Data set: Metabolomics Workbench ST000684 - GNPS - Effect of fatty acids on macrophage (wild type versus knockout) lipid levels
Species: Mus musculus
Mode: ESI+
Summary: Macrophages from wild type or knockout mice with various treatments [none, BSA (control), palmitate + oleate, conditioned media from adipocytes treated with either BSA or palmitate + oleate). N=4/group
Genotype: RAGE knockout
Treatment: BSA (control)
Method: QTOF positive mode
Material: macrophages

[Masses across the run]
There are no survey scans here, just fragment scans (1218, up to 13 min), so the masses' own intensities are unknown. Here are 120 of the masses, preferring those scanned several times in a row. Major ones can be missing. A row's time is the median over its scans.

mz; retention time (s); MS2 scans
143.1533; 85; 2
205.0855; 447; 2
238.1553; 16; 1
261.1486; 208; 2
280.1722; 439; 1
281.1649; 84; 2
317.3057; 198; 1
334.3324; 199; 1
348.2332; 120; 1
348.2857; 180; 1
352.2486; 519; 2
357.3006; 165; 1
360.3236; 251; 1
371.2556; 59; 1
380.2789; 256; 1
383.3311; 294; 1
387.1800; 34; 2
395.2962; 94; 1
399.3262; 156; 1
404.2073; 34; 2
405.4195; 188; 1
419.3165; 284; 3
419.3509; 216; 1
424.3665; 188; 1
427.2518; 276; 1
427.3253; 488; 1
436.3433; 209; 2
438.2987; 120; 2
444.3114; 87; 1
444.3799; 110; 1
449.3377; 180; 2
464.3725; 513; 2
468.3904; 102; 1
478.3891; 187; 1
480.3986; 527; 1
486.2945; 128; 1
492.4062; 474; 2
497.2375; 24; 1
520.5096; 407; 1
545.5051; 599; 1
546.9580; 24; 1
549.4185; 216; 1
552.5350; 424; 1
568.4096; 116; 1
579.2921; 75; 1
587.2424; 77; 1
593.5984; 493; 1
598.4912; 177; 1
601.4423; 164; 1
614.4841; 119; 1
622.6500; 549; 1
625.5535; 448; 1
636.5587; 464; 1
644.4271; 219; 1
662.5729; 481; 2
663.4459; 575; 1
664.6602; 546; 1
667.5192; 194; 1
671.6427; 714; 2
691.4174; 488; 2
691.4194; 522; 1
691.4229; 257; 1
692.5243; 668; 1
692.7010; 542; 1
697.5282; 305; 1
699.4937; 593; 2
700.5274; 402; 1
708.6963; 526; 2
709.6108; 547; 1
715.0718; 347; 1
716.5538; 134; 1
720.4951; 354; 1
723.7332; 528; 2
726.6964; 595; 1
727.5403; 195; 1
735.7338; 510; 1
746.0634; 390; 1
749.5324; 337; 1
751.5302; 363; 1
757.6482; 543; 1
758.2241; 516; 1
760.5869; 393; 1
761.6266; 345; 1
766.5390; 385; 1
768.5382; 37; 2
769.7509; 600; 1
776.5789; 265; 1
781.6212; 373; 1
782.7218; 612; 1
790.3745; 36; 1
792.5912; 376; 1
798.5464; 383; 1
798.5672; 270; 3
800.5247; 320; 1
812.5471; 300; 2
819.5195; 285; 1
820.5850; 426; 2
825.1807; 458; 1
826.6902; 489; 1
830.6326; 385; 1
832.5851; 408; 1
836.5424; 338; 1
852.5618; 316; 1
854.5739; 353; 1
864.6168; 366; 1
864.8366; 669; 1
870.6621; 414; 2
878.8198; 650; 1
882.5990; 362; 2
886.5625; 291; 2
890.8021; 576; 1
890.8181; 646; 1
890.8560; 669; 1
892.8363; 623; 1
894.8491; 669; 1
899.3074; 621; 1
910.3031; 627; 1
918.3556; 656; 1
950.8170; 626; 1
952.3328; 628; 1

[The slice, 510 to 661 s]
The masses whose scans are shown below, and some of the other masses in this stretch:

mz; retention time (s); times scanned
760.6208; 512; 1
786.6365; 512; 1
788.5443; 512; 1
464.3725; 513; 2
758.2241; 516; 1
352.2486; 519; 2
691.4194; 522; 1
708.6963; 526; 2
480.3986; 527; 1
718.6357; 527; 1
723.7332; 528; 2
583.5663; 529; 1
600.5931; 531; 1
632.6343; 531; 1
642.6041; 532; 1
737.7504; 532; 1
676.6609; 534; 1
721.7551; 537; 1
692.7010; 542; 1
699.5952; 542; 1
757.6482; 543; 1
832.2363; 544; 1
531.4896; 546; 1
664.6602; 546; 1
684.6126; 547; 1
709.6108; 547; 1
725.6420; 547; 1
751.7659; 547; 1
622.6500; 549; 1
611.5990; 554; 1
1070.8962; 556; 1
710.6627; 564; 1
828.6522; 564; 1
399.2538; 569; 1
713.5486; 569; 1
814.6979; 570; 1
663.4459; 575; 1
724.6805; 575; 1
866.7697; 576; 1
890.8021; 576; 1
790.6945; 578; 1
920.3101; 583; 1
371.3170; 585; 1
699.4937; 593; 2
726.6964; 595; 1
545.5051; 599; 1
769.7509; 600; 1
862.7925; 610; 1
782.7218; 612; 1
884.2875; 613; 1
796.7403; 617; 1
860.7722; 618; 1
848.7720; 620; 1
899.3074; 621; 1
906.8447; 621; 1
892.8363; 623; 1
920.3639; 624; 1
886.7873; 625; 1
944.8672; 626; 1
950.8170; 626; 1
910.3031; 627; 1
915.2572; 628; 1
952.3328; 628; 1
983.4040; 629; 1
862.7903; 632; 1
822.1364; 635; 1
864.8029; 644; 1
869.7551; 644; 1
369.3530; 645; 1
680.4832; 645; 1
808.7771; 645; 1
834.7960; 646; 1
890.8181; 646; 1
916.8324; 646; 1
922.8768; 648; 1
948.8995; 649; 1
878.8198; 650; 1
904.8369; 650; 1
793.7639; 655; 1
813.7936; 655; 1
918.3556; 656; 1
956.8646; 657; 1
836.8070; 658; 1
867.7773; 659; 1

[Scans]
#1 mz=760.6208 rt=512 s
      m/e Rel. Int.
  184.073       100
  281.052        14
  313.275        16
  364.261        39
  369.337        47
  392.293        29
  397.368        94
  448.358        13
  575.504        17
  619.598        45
Composition C43H87NO7P+; not identified further. Confidence 0.93.
Peak assignments: 184.073: C5H15NO4P+ | 313.275: C19H37O3+ | 369.337: C23H45O3+ | 397.368: C25H49O3+ | 448.358: C24H51NO4P+ | 619.598: C41H79O3+

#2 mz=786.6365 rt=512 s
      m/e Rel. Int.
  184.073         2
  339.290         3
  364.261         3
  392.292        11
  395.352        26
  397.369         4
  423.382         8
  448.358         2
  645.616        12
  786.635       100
Composition C45H89NO7P+; not identified further. Confidence 1.00. Likely class: Glycerophospholipids.
Peak assignments: 184.073: C5H15NO4P+ | 339.290: C21H39O3+ | 395.352: C25H47O3+ | 397.369: C25H49O3+ | 423.382: C27H51O3+ | 448.358: C24H51NO4P+ | 645.616: C43H81O3+ | 786.635: C45H89NO7P+ (precursor)

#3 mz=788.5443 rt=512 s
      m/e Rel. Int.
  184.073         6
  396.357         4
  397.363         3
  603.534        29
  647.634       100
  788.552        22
Ion formula probably C42H79NO10P+.

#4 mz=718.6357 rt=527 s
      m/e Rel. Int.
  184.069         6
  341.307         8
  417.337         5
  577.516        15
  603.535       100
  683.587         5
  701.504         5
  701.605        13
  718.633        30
Ion C45H84NO5+, likely [M+NH4]+ of C45H80O5; structure open. Confidence 0.96.
Peak assignments: 341.307: C21H41O3+ | 417.337: C27H45O3+ | 577.516: C37H69O4+ | 603.535: C39H71O4+ | 701.605: C45H81O5+ | 718.633: C45H84NO5+ (precursor)

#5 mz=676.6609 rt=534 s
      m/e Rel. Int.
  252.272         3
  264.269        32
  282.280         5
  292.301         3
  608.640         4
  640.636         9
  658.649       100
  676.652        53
Lipid: Cer 18:1;O2/26:1 (C44H85NO3, [M+H]+).
Peak assignments: 264.269: C18H34N+ | 282.280: C18H36NO+ | 640.636: C44H82NO+ | 658.649: C44H84NO2+

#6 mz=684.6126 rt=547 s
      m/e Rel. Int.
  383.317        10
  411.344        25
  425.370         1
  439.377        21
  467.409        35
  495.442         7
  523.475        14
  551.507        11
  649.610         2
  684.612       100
Composition C41H82NO6+; not identified further. Confidence 1.00.
Peak assignments: 383.317: C23H43O4+ | 411.344: C25H47O4+ | 439.377: C27H51O4+ | 467.409: C29H55O4+ | 495.442: C31H59O4+ | 523.475: C33H63O4+ | 684.612: C41H82NO6+ (precursor)

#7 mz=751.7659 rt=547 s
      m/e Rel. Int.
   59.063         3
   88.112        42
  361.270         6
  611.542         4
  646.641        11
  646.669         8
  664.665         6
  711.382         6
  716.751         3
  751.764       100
Ranked ion formulas (unconfirmed): C48H99N2O3+ 0.59. The first would be C48H98N2O3 as [M+H]+. Assuming C48H99N2O3+: peaks explained: 664.665 C43H86NO3+, 88.112 C5H14N+. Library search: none.

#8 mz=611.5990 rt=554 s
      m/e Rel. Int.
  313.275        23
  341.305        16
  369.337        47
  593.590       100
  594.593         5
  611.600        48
Ion formula probably C39H79O4+. Confidence 0.82.
Peak assignments: 313.275: C19H37O3+ | 341.305: C21H41O3+ | 369.337: C23H45O3+ | 593.590: C39H77O3+ | 611.600: C39H79O4+ (precursor)

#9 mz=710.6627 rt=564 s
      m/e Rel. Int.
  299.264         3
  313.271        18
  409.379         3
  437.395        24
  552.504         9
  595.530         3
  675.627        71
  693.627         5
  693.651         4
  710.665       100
Level 3: DG 16:0_25:1 | C44H84O5 | [M+NH4]+.
Peak assignments: 595.530: C37H71O5+ | 675.627: C44H83O4+ | 710.665: C44H88NO5+ (precursor)

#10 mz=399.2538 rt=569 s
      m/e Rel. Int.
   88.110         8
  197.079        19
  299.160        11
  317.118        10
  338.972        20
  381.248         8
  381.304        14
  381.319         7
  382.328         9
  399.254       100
Ion formula probably C18H40O7P+. A better scan would help confirm this.

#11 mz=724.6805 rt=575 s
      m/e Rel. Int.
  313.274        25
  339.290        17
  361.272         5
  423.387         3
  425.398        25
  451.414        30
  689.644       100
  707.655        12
Level 3: DG 42:1 | C45H86O5 | [M+NH4]+.
Peak assignments: 313.274: C19H37O3+ | 339.290: C21H39O3+ | 361.272: C23H37O3+ | 425.398: C27H53O3+ | 451.414: C29H55O3+ | 689.644: C45H85O4+ | 707.655: C45H87O5+

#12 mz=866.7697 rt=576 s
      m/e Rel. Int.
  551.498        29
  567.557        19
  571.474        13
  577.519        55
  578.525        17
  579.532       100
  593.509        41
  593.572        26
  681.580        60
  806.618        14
Ion formula probably C53H102NO7+. The selected precursor is its M+2 isotope peak. Confidence 0.65.

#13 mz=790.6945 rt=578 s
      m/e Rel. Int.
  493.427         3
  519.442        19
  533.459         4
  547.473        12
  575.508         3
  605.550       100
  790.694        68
Ion C49H92NO6+, likely [M+NH4]+ of C49H88O6; structure open. Confidence 0.97.
Peak assignments: 519.442: C33H59O4+ | 533.459: C34H61O4+ | 547.473: C35H63O4+ | 605.550: C39H73O4+ | 790.694: C49H92NO6+ (precursor)

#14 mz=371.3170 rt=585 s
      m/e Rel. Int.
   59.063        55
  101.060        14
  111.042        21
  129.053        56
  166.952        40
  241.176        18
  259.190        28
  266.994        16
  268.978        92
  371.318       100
Small ions: 101.060 C5H9O2+. No formula scored well. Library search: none.

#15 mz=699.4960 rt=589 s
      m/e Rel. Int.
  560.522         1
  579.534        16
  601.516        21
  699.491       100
Ion C37H73NaO8P+, likely [M+Na]+ of C37H73O8P; structure open. A better scan would help confirm this. Confidence 0.72.
Peak assignments: 579.534: C35H72NaO4+ | 601.516: C37H70NaO4+ | 699.491: C37H73NaO8P+ (precursor)

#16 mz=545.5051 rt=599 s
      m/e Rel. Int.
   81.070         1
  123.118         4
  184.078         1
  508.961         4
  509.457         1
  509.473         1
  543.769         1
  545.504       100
Small ions: 123.118 C9H15+, 81.070 C6H9+. No formula scored well. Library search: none.

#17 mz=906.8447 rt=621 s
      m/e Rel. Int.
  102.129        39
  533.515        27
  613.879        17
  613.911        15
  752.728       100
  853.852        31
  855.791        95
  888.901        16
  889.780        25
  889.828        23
Ion formula probably C57H112NO6+. A better scan would help confirm this.

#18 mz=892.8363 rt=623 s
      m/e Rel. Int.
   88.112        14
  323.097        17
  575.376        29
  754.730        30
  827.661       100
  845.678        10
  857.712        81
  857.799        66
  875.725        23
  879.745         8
Ion formula probably C56H110NO6+.

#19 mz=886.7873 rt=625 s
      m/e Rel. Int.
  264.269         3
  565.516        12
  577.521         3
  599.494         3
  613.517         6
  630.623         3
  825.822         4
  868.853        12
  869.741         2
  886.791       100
Composition C56H104NO6+; not identified further. Confidence 0.94. Likely class: Glycerolipids.
Peak assignments: 264.269: C18H34N+ | 565.516: C36H69O4+ | 577.521: C37H69O4+ | 599.494: C38H65NO4+• | 613.517: C40H69O4+ | 630.623: C42H80NO2+ | 886.791: C56H104NO6+ (precursor)

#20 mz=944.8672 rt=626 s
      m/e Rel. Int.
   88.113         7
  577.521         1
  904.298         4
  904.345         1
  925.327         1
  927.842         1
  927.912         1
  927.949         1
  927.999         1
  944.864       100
Ion formula probably C60H114NO6+. Confidence 0.76.
Peak assignments: 577.521: C37H69O4+ | 927.842: C60H111O6+ | 944.864: C60H114NO6+ (precursor)

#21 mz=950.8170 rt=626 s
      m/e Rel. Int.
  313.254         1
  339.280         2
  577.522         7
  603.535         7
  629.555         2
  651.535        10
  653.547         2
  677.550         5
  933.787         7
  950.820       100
Composition C61H108NO6+; not identified further. Confidence 1.00.
Peak assignments: 313.254: C22H33O+ | 603.535: C39H71O4+ | 651.535: C43H71O4+ | 653.547: C43H73O4+ | 677.550: C45H73O4+ | 933.787: C61H105O6+ | 950.820: C61H108NO6+ (precursor)

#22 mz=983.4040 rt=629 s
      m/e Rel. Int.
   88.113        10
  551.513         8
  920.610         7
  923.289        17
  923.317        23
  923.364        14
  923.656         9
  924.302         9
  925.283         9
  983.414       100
Small ions: 88.113 C5H14N+. No formula scored well. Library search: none.

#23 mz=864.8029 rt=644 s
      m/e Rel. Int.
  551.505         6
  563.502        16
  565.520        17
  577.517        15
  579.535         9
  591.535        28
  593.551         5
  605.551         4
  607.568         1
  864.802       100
triacylglycerol; TG 51:1; C54H102O6; [M+NH4]+.
Peak assignments: 551.505: C35H67O4+ | 563.502: C36H67O4+ | 565.520: C36H69O4+ | 577.517: C37H69O4+ | 579.535: C37H71O4+ | 591.535: C38H71O4+ | 593.551: C38H73O4+ | 605.551: C39H73O4+ | 607.568: C39H75O4+ | 864.802: C54H106NO6+ (precursor)

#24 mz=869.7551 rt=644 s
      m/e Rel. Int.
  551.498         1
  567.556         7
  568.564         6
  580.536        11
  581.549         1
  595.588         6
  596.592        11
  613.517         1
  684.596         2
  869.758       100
Appears at about the same time as scan 23, and the two masses fit one molecule, C54H102O6, as [M+NH4]+ there and [M+Na]+ here. So this ion is probably C54H102NaO6+.

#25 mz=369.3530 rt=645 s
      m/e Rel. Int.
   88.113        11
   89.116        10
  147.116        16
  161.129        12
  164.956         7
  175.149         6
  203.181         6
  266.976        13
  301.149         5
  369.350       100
[M+H-H2O]+ of C27H46O; probably Cholesterol, CC(C)CCCC(C)C1CCC2C3CC=C4CC(O)CCC4(C)C3CCC12C or a near isomer.

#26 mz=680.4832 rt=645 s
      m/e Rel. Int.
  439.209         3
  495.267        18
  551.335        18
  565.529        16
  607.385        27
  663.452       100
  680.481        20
Ranked ion formulas (unconfirmed): C49H62NO+ 0.08. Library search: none.

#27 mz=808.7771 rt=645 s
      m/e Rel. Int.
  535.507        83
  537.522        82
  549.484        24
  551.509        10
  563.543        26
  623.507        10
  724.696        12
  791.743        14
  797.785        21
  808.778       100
Ion C51H102NO5+, likely [M+NH4]+ of C51H98O5; structure open. Confidence 0.93. Likely class: Glycerolipids. A better scan would help confirm this.
Peak assignments: 535.507: C35H67O3+ | 537.522: C35H69O3+ | 563.543: C37H71O3+ | 724.696: C49H90NO2+ | 808.778: C51H102NO5+ (precursor)

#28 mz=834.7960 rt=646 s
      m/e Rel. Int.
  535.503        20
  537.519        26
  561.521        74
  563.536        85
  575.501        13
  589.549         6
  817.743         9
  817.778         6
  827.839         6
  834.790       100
Ion formula probably C53H104NO5+. Another ion of the same compound would help confirm this.

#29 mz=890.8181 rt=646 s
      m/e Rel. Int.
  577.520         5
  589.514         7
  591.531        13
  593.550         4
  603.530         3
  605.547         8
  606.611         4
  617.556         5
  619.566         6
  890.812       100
Composition C56H108NO6+; not identified further. Confidence 1.00.
Peak assignments: 577.520: C37H69O4+ | 591.531: C38H71O4+ | 593.550: C38H73O4+ | 605.547: C39H73O4+ | 619.566: C40H75O4+ | 890.812: C56H108NO6+ (precursor)

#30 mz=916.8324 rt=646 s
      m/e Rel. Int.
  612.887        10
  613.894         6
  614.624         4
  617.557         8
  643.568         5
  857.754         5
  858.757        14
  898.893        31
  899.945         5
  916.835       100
Composition C58H110NO6+; not identified further.

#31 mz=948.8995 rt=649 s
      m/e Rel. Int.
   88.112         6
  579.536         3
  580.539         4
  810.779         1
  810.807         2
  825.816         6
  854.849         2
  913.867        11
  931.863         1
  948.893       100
Small ions: 88.112 C5H14N+. No formula scored well. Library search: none.

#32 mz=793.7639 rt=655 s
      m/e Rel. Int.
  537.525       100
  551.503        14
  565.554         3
Composition C51H101O5+; not identified further. Confidence 0.99. Likely class: Glycerolipids.
Peak assignments: 537.525: C35H69O3+ | 551.503: C35H67O4+

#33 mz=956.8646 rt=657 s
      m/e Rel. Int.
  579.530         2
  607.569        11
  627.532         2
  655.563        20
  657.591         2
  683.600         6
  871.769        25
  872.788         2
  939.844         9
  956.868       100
Composition C61H114NO6+; not identified further. Confidence 0.99.
Peak assignments: 627.532: C41H71O4+ | 655.563: C43H75O4+ | 683.600: C45H79O4+ | 871.769: C56H103O6+ | 872.788: C59H102NO3+ | 939.844: C61H111O6+ | 956.868: C61H114NO6+ (precursor)

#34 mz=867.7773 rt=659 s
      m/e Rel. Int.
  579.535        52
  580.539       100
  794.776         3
Ion formula probably C55H104NaO5+.

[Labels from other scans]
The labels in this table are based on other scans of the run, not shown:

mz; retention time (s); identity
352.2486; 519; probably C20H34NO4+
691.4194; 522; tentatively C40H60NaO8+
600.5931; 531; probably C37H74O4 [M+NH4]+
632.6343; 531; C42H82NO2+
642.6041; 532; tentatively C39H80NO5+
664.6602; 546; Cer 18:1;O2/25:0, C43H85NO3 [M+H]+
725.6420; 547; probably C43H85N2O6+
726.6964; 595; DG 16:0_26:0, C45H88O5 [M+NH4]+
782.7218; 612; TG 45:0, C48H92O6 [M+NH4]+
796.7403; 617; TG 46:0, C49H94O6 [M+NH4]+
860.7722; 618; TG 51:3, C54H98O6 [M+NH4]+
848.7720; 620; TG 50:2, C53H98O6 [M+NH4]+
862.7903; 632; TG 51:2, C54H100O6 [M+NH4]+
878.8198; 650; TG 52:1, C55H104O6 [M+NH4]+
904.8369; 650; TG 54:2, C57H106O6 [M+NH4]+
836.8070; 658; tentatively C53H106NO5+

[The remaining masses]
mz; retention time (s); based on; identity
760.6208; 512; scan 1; C43H87NO7P+
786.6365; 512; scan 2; C45H89NO7P+
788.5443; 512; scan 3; tentatively C42H79NO10P+
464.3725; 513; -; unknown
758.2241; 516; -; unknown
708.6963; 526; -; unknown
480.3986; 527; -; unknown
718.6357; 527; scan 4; probably C45H80O5 [M+NH4]+
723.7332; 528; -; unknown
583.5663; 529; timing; probably [M+H]+ of the molecule that gives 600.5931 (C37H74O4)
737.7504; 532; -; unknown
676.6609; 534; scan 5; Cer 18:1;O2/26:1, C44H85NO3 [M+H]+
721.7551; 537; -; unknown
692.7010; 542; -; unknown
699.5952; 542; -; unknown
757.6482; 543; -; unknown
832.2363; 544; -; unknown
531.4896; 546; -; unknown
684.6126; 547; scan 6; C41H82NO6+
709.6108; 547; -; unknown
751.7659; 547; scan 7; unknown
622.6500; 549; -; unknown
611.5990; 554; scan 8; tentatively C39H79O4+
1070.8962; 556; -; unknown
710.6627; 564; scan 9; DG 16:0_25:1, C44H84O5 [M+NH4]+
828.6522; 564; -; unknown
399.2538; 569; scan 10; tentatively C18H40O7P+
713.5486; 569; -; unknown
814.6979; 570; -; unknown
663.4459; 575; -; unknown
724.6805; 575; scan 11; DG 42:1, C45H86O5 [M+NH4]+
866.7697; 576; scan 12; perhaps an isotope peak of C53H102NO7+
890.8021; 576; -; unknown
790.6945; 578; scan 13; probably C49H88O6 [M+NH4]+
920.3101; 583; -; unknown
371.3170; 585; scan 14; unknown
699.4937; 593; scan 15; probably C37H73O8P [M+Na]+
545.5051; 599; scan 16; unknown
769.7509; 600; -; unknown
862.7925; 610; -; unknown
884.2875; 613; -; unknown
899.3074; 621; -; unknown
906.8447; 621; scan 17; tentatively C57H112NO6+
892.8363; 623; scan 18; tentatively C56H110NO6+
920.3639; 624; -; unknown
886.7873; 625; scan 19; C56H104NO6+
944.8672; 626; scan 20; tentatively C60H114NO6+
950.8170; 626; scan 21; C61H108NO6+
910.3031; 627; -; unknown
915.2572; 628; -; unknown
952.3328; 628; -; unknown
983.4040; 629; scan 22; unknown
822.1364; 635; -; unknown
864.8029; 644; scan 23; TG 51:1, C54H102O6 [M+NH4]+
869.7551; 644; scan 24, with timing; probably [M+Na]+ of the molecule that gives 864.8029 (TG 51:1)
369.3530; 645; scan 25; likely Cholesterol or an isomer, C27H46O [M+H-H2O]+
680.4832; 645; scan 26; unknown
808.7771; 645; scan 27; probably C51H98O5 [M+NH4]+
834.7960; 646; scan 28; tentatively C53H104NO5+
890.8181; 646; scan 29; C56H108NO6+
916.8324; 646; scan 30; probably C58H110NO6+
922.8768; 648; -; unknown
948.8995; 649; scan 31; unknown
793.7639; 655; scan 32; C51H101O5+
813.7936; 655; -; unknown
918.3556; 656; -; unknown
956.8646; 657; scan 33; C61H114NO6+
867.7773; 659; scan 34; tentatively C55H104NaO5+

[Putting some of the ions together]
- At 531 s, 2 masses probably come from one molecule, C37H74O4: 600.5931 [M+NH4]+ and 583.5663 [M+H]+.
- At 644 s, 2 masses probably come from one molecule, TG 51:1 (C54H102O6): 864.8029 [M+NH4]+ and 869.7551 [M+Na]+.